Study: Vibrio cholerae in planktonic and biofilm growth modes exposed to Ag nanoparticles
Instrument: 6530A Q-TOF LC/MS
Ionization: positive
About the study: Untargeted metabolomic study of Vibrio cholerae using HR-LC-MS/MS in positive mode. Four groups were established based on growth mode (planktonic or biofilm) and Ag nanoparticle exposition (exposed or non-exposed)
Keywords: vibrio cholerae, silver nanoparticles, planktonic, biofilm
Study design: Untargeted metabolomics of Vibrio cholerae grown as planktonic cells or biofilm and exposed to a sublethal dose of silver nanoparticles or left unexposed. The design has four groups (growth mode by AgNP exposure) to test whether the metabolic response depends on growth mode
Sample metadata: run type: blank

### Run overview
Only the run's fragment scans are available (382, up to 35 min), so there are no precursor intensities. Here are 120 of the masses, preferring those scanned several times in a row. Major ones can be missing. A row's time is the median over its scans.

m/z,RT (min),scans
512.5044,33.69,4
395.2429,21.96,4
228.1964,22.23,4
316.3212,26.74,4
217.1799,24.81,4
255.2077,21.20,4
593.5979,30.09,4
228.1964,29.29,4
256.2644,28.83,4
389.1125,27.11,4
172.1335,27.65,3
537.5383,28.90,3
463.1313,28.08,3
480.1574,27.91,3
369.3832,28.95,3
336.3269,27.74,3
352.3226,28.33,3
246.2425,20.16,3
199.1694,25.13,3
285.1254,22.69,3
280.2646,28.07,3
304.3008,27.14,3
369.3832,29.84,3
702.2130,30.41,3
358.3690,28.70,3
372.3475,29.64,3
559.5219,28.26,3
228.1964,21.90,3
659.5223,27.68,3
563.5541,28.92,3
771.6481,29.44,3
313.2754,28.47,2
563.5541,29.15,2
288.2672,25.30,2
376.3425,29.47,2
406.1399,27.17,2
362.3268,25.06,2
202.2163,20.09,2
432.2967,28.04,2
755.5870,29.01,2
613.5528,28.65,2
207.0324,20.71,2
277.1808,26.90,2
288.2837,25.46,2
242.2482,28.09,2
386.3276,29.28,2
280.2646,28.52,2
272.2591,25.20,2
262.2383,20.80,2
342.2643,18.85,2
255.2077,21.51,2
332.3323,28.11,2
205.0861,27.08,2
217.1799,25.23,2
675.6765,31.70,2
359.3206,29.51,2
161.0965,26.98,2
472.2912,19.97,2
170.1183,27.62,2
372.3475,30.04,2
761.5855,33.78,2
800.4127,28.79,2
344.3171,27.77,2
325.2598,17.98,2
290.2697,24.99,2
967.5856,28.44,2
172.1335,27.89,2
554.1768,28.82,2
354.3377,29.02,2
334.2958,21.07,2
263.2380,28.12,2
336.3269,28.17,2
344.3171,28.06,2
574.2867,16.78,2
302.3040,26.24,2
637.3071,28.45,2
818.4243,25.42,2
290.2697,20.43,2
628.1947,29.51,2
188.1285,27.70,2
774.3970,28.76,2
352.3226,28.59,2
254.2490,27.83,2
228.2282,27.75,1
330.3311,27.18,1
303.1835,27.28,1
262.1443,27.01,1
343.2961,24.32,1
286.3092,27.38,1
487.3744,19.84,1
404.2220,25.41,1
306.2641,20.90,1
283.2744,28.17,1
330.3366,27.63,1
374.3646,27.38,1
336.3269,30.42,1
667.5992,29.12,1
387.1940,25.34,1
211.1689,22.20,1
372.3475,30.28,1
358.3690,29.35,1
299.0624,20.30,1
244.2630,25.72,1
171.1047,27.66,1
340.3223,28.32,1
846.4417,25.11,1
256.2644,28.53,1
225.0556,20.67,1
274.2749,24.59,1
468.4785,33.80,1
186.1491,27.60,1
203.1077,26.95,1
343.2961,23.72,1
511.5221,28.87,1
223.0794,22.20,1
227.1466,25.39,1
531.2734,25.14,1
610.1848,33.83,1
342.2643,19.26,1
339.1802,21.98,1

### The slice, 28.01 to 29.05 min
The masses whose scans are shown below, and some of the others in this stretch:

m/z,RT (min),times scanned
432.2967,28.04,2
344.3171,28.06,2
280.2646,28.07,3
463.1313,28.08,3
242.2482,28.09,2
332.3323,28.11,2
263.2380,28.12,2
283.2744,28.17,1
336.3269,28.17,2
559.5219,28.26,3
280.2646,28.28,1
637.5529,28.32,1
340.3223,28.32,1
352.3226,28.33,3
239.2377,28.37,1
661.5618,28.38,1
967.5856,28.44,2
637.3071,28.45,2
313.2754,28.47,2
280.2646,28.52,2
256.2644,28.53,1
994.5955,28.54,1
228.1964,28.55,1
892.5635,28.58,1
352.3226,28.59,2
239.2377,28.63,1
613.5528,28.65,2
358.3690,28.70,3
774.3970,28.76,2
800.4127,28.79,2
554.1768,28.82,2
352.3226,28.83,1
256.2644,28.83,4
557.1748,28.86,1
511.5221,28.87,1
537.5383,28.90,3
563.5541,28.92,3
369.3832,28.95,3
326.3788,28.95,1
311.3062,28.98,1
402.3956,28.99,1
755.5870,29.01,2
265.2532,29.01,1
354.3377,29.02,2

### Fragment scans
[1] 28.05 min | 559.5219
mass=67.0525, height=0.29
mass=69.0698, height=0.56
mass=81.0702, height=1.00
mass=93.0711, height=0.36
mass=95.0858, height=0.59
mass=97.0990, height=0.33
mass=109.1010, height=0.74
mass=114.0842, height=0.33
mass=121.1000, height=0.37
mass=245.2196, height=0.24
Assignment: A weak lead: FA 18:2 amide, C18H33NO, [2M+H]+. Another ion of the same compound would help confirm this. (p = 0.57)

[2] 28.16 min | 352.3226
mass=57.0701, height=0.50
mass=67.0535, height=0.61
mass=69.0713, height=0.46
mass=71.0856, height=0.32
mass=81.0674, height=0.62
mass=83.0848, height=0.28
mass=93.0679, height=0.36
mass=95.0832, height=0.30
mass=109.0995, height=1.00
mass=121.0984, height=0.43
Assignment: Assigned product ions: 83.0848 C6H11+, 71.0856 C5H11+, 67.0535 C5H7+, 57.0701 C4H9+. Composition C22H42NO2+; not identified further. Some main peaks are unassigned, so the spectrum may be mixed.

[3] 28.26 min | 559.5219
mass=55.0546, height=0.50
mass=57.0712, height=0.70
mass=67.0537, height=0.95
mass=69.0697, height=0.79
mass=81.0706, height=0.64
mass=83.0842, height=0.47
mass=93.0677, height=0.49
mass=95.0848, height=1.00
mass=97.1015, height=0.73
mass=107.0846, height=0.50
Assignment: A weak lead: FA 18:2 amide, C18H33NO, [2M+H]+. Another ion of the same compound would help confirm this. (p = 0.57)

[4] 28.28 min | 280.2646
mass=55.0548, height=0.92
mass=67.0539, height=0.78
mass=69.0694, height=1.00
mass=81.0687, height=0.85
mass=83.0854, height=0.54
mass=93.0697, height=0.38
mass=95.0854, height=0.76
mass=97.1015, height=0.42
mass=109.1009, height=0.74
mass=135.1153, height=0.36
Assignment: This mass peaks at the same time as that of scan 1, and together they fit one molecule, C18H33NO, as [2M+H]+ there and [M+H]+ here. That would make the ion C18H34NO+.

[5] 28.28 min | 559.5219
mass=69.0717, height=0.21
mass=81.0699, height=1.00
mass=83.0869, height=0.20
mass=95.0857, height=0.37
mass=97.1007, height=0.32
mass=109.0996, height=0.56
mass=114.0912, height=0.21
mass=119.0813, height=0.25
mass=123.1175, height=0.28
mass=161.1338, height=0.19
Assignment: A weak lead: FA 18:2 amide, C18H33NO, [2M+H]+. Another ion of the same compound would help confirm this. (p = 0.62)

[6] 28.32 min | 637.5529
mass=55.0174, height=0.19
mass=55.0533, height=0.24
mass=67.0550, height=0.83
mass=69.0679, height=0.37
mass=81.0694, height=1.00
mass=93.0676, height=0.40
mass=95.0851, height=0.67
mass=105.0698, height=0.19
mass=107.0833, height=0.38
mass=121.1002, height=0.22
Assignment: Small ions: 105.0698 C8H9+, 95.0851 C7H11+, 81.0694 C6H9+, 67.0550 C5H7+, 55.0533 C4H7+.

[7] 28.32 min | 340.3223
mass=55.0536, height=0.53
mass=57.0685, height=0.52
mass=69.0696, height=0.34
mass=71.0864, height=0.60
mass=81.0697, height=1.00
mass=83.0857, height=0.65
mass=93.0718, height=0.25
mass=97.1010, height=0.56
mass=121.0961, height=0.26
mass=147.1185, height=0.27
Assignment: Fragments: 97.1010 C7H13+, 83.0857 C6H11+, 81.0697 C6H9+, 71.0864 C5H11+, 69.0696 C5H9+, 55.0536 C4H7+. A weak lead: FA 21:2, C21H38O2, [M+NH4]+. (p = 0.58)

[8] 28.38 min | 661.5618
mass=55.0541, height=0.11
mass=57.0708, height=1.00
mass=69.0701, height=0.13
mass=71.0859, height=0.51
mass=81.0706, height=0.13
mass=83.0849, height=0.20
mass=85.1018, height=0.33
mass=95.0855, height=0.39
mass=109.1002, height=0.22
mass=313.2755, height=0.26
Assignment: Assigned ions: 109.1002 C8H13+, 95.0855 C7H11+, 85.1018 C6H13+, 83.0849 C6H11+, 71.0859 C5H11+, 57.0708 C4H9+. Ion formula probably C38H77O8+. (p = 0.78)

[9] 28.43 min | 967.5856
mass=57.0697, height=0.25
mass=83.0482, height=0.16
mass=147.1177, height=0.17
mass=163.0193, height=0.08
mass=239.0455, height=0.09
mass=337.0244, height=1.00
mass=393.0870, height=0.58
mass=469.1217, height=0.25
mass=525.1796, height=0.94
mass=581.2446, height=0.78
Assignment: Small ions: 147.1177 C11H15+, 57.0697 C4H9+.

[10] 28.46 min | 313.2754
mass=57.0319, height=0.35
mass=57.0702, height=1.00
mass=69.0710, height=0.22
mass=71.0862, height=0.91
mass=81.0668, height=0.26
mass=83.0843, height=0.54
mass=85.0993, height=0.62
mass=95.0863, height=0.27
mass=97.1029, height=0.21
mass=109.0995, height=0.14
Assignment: Composition C19H37O3+; not identified further. A better scan would help confirm this. (p = 0.91)

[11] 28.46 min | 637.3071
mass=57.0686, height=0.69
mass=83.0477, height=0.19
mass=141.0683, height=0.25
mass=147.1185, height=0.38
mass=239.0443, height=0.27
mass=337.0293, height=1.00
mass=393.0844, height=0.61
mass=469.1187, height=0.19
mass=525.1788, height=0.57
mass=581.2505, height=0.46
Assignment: Likely formula C33H50O8P2 ([M+H]+, ion C33H51O8P2+). (p = 0.74).
Ranked candidates for C33H50O8P2 [M+H]+: CC(C)(C)c1ccc(OP2(=O)OCC3(CO2)COP(=O)(Oc2ccc(C(C)(C)C)cc2C(C)(C)C)OC3)c(C(C)(C)C)c1, p=0.48 | other, p=0.52

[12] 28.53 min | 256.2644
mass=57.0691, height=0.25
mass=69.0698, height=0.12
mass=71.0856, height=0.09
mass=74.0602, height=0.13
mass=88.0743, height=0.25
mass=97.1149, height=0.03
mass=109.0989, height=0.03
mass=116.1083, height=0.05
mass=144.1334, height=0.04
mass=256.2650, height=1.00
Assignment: Composition C16H34NO+; not identified further. A better scan would help confirm this. (p = 0.97)

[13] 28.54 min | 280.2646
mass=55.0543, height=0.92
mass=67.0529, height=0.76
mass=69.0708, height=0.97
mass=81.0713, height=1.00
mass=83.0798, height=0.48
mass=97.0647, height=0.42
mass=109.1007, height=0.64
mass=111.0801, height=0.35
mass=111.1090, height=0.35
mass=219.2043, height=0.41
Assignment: Assigned product ions: 109.1007 C8H13+, 69.0708 C5H9+, 67.0529 C5H7+, 55.0543 C4H7+. Likely formula C18H33NO ([M+H]+, ion C18H34NO+). (p = 0.90)

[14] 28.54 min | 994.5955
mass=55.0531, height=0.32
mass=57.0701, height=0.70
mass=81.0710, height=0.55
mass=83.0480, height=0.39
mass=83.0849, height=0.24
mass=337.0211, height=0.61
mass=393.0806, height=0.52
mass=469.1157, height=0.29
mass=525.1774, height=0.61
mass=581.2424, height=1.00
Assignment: Small ions: 83.0849 C6H11+, 57.0701 C4H9+, 55.0531 C4H7+.

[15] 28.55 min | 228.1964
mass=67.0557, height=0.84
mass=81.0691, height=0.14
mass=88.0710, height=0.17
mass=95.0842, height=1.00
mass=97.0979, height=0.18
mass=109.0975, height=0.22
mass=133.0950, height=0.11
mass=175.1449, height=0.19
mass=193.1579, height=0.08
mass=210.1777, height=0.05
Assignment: Ion formula probably C13H26NO2+. This spectrum alone may not be enough to confirm it.

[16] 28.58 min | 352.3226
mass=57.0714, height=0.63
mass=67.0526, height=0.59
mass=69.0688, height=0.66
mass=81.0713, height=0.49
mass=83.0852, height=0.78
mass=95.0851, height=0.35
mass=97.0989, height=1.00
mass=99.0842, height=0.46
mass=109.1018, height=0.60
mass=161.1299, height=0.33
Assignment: Assigned product ions: 109.1018 C8H13+, 95.0851 C7H11+, 83.0852 C6H11+, 69.0688 C5H9+. Ion formula probably C22H42NO2+. Some main peaks are unassigned, so the spectrum may be mixed.

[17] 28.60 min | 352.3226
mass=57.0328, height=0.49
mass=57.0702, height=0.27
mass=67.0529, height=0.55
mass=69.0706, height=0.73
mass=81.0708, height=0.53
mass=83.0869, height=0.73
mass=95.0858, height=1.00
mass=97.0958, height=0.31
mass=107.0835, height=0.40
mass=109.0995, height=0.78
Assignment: Assigned ions: 95.0858 C7H11+, 81.0708 C6H9+, 69.0706 C5H9+, 67.0529 C5H7+. Ion formula probably C22H42NO2+. (p = 0.86)

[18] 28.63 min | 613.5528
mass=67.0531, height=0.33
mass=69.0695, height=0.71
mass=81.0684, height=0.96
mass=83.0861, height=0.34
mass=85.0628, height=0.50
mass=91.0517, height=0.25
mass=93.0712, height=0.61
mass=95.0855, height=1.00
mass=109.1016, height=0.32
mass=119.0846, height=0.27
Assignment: Small ions: 109.1016 C8H13+, 95.0855 C7H11+, 83.0861 C6H11+, 69.0695 C5H9+.

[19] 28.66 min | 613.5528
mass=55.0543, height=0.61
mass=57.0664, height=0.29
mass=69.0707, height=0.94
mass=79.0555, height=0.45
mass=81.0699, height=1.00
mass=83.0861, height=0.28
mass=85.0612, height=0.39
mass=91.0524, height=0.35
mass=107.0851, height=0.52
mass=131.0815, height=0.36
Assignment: Small ions: 107.0851 C8H11+, 83.0861 C6H11+, 81.0699 C6H9+, 69.0707 C5H9+, 55.0543 C4H7+. Candidate ion formulas, none certain: C36H73N2O5+, score 0.22.

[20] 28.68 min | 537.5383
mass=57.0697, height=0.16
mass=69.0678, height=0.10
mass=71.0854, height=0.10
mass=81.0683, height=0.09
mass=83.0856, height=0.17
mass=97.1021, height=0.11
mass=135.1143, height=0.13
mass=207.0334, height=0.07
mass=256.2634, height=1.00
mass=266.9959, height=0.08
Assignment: Assigned ions: 256.2634 C16H34NO+, 97.1021 C7H13+, 83.0856 C6H11+, 71.0854 C5H11+, 57.0697 C4H9+. Composition C34H69N2O2+; not identified further. (p = 0.90)

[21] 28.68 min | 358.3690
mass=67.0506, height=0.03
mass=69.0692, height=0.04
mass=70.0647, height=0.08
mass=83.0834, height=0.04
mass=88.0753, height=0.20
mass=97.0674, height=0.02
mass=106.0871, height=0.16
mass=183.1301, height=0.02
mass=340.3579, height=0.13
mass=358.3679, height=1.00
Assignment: Assigned ions: 340.3579 C22H46NO+, 69.0692 C5H9+. Composition C22H48NO2+; not identified further. (p = 1.00)

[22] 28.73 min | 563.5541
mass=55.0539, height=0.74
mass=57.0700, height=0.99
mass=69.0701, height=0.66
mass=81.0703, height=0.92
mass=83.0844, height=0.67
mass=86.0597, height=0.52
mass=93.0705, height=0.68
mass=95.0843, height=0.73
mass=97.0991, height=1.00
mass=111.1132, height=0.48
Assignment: Likely formula C36H67NO2 ([M+NH4]+, ion C36H71N2O2+). A better scan would help confirm this. (p = 0.75).
Ranked candidates for C36H67NO2 [M+NH4]+: N-[(Z)-octadec-9-enoyl]octadec-9-enamide, CCCCCCCCC=CCCCCCCCC(=O)NC(=O)CCCCCCCC=CCCCCCCCC, p=0.16 | other, p=0.84

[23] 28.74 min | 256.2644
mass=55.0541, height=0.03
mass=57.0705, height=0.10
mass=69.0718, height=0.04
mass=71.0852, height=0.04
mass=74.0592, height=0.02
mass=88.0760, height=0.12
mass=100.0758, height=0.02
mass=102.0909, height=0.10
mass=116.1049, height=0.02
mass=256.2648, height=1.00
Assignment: Peaks explained: 102.0909 C5H12NO+, 88.0760 C4H10NO+. [M+H]+ of C16H33NO; probably Palmitamide, CCCCCCCCCCCCCCCC(N)=O or a near isomer. (p = 0.88)

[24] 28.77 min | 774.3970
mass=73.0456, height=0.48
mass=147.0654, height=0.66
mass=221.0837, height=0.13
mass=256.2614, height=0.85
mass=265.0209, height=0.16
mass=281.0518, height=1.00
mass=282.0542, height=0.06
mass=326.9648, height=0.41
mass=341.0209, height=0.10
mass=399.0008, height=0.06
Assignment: Likely siloxane background ion. (p = 0.95)

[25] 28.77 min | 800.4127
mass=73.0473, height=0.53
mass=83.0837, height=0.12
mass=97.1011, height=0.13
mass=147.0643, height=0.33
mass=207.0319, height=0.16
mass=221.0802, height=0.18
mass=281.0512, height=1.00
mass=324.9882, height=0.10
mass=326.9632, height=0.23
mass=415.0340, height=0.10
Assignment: Likely siloxane background ion. (p = 0.95)

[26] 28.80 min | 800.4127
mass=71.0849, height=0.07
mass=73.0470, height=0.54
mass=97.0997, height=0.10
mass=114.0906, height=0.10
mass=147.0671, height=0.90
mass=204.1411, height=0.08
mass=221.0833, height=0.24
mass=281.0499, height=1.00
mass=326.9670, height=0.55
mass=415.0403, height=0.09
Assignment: Likely siloxane background ion. (p = 0.95)

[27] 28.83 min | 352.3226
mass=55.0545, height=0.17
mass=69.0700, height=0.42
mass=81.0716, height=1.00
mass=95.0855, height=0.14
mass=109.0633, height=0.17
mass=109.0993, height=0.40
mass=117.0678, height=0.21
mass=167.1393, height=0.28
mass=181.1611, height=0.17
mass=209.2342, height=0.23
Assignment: Fragment formulas: 95.0855 C7H11+, 69.0700 C5H9+, 55.0545 C4H7+. Ion formula probably C22H42NO2+. Some main peaks are unassigned, so the spectrum may be mixed.

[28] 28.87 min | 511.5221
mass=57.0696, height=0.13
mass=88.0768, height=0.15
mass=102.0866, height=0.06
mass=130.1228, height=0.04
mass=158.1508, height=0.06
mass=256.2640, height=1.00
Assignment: Elutes with scan 23, and the two masses fit one molecule, C16H33NO, as [M+H]+ there and [2M+H]+ here. The ion is then C32H67N2O2+.

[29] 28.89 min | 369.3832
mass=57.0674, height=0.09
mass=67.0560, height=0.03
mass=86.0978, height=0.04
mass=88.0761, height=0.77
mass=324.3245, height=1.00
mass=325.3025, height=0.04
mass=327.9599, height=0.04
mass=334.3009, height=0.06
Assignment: Mass differences fit C2H7N to 324.3245. Fragments: 324.3245 C21H42NO+, 88.0761 C4H10NO+. Likely formula C23H48N2O ([M+H]+, ion C23H49N2O+). (p = 0.76)

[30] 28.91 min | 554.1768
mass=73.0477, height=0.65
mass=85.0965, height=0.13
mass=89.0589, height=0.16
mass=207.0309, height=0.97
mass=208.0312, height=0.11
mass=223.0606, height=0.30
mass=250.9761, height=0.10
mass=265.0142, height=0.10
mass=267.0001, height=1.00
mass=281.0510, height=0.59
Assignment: Likely siloxane background ion. (p = 0.95)

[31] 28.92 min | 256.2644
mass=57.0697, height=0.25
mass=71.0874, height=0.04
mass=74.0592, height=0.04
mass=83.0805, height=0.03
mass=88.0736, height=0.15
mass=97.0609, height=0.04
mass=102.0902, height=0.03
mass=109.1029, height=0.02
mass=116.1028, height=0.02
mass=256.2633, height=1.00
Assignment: Likely formula C16H33NO ([M+H]+, ion C16H34NO+). A better scan would help confirm this. (p = 0.87).
Ranked candidates for C16H33NO [M+H]+: Palmitamide, CCCCCCCCCCCCCCCC(N)=O, p=0.31 | 4-Dodecylmorpholine, CCCCCCCCCCCCN1CCOCC1, p=0.04 | other, p=0.65

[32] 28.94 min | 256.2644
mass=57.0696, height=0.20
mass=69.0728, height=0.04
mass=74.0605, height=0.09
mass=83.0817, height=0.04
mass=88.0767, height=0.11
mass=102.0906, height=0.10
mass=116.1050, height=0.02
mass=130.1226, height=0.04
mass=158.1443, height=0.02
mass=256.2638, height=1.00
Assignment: Assigned product ions: 102.0906 C5H12NO+, 88.0767 C4H10NO+, 74.0605 C3H8NO+, 57.0696 C4H9+. [M+H]+ of C16H33NO; probably Palmitamide, CCCCCCCCCCCCCCCC(N)=O or a near isomer. (p = 0.85)

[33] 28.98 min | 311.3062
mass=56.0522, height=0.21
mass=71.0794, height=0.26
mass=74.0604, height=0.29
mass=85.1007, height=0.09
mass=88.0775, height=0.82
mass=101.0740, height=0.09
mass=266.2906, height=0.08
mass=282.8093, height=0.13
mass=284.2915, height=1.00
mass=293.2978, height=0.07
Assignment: Assigned ions: 85.1007 C6H13+, 74.0604 C3H8NO+. Likely formula C19H38N2O ([M+H]+, ion C19H39N2O+). Some main peaks are unassigned, so the spectrum may be mixed.

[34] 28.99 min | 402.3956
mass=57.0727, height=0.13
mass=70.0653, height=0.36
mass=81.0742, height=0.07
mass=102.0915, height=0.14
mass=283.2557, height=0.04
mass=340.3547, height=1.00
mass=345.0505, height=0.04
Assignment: Candidate ion formulas, none certain: C24H52NO3+, score 0.61. Top candidate: [M+H]+ of C24H51NO3. Under C24H52NO3+: peaks explained: 340.3547 C22H46NO+, 102.0915 C5H12NO+, 70.0653 C4H8N+.

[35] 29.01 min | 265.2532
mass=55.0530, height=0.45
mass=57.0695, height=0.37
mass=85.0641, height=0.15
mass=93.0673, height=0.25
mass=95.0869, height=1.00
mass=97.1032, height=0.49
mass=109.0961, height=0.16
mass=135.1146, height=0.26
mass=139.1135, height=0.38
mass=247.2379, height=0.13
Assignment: Assigned product ions: 85.0641 C5H9O+, 57.0695 C4H9+, 55.0530 C4H7+. Composition C18H33O+; not identified further.

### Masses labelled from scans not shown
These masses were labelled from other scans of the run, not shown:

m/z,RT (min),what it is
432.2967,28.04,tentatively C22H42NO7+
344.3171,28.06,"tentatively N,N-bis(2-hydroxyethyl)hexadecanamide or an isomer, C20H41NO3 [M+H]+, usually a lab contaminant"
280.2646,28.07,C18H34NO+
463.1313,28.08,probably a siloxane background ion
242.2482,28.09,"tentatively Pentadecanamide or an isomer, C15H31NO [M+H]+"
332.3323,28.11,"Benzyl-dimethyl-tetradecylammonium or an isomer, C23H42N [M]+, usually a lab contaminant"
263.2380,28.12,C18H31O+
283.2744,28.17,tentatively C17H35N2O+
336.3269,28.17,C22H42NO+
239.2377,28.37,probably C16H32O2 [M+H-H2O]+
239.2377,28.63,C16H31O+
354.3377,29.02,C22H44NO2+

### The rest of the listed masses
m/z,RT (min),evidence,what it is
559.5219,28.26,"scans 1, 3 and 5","tentatively FA 18:2 amide, C18H33NO [2M+H]+"
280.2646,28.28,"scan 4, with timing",probably [M+H]+ of the molecule that gives 559.5219 (tentatively FA 18:2 amide)
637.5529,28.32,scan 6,unknown
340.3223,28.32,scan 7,"tentatively FA 21:2, C21H38O2 [M+NH4]+"
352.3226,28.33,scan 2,probably C22H42NO2+ (the spectrum may be mixed)
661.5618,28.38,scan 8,tentatively C38H77O8+
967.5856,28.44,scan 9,unknown
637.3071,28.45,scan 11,probably C33H50O8P2 [M+H]+
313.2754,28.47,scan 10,probably C19H37O3+
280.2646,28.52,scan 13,probably C18H33NO [M+H]+
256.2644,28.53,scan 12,probably C16H34NO+
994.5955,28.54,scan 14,unknown
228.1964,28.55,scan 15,tentatively C13H26NO2+
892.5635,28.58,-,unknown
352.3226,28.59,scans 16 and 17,tentatively C22H42NO2+ (the spectrum may be mixed)
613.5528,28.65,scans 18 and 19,unknown
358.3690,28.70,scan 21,C22H48NO2+
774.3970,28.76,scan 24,probably a siloxane background ion
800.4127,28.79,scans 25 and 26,probably a siloxane background ion
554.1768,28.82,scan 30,probably a siloxane background ion
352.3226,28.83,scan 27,tentatively C22H42NO2+ (the spectrum may be mixed)
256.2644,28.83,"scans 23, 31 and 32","likely Palmitamide or an isomer, C16H33NO [M+H]+, usually a lab contaminant"
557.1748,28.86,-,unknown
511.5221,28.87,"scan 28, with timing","probably [2M+H]+ of the molecule that gives 256.2644 (likely Palmitamide or an isomer), usually a lab contaminant"
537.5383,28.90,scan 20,C34H69N2O2+
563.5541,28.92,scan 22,probably C36H67NO2 [M+NH4]+
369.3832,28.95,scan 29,probably C23H48N2O [M+H]+
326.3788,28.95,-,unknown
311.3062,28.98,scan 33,probably C19H38N2O [M+H]+ (the spectrum may be mixed)
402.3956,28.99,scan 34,unknown
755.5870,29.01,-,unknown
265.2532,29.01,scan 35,probably C18H33O+

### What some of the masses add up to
- At 28.26 min, 2 masses probably come from one molecule, tentatively FA 18:2 amide (C18H33NO): 559.5219 [2M+H]+ and 280.2646 [M+H]+.
- At 28.83 min, 2 masses probably come from one molecule, likely Palmitamide or an isomer (C16H33NO), usually a lab contaminant: 256.2644 [M+H]+ and 511.5221 [2M+H]+.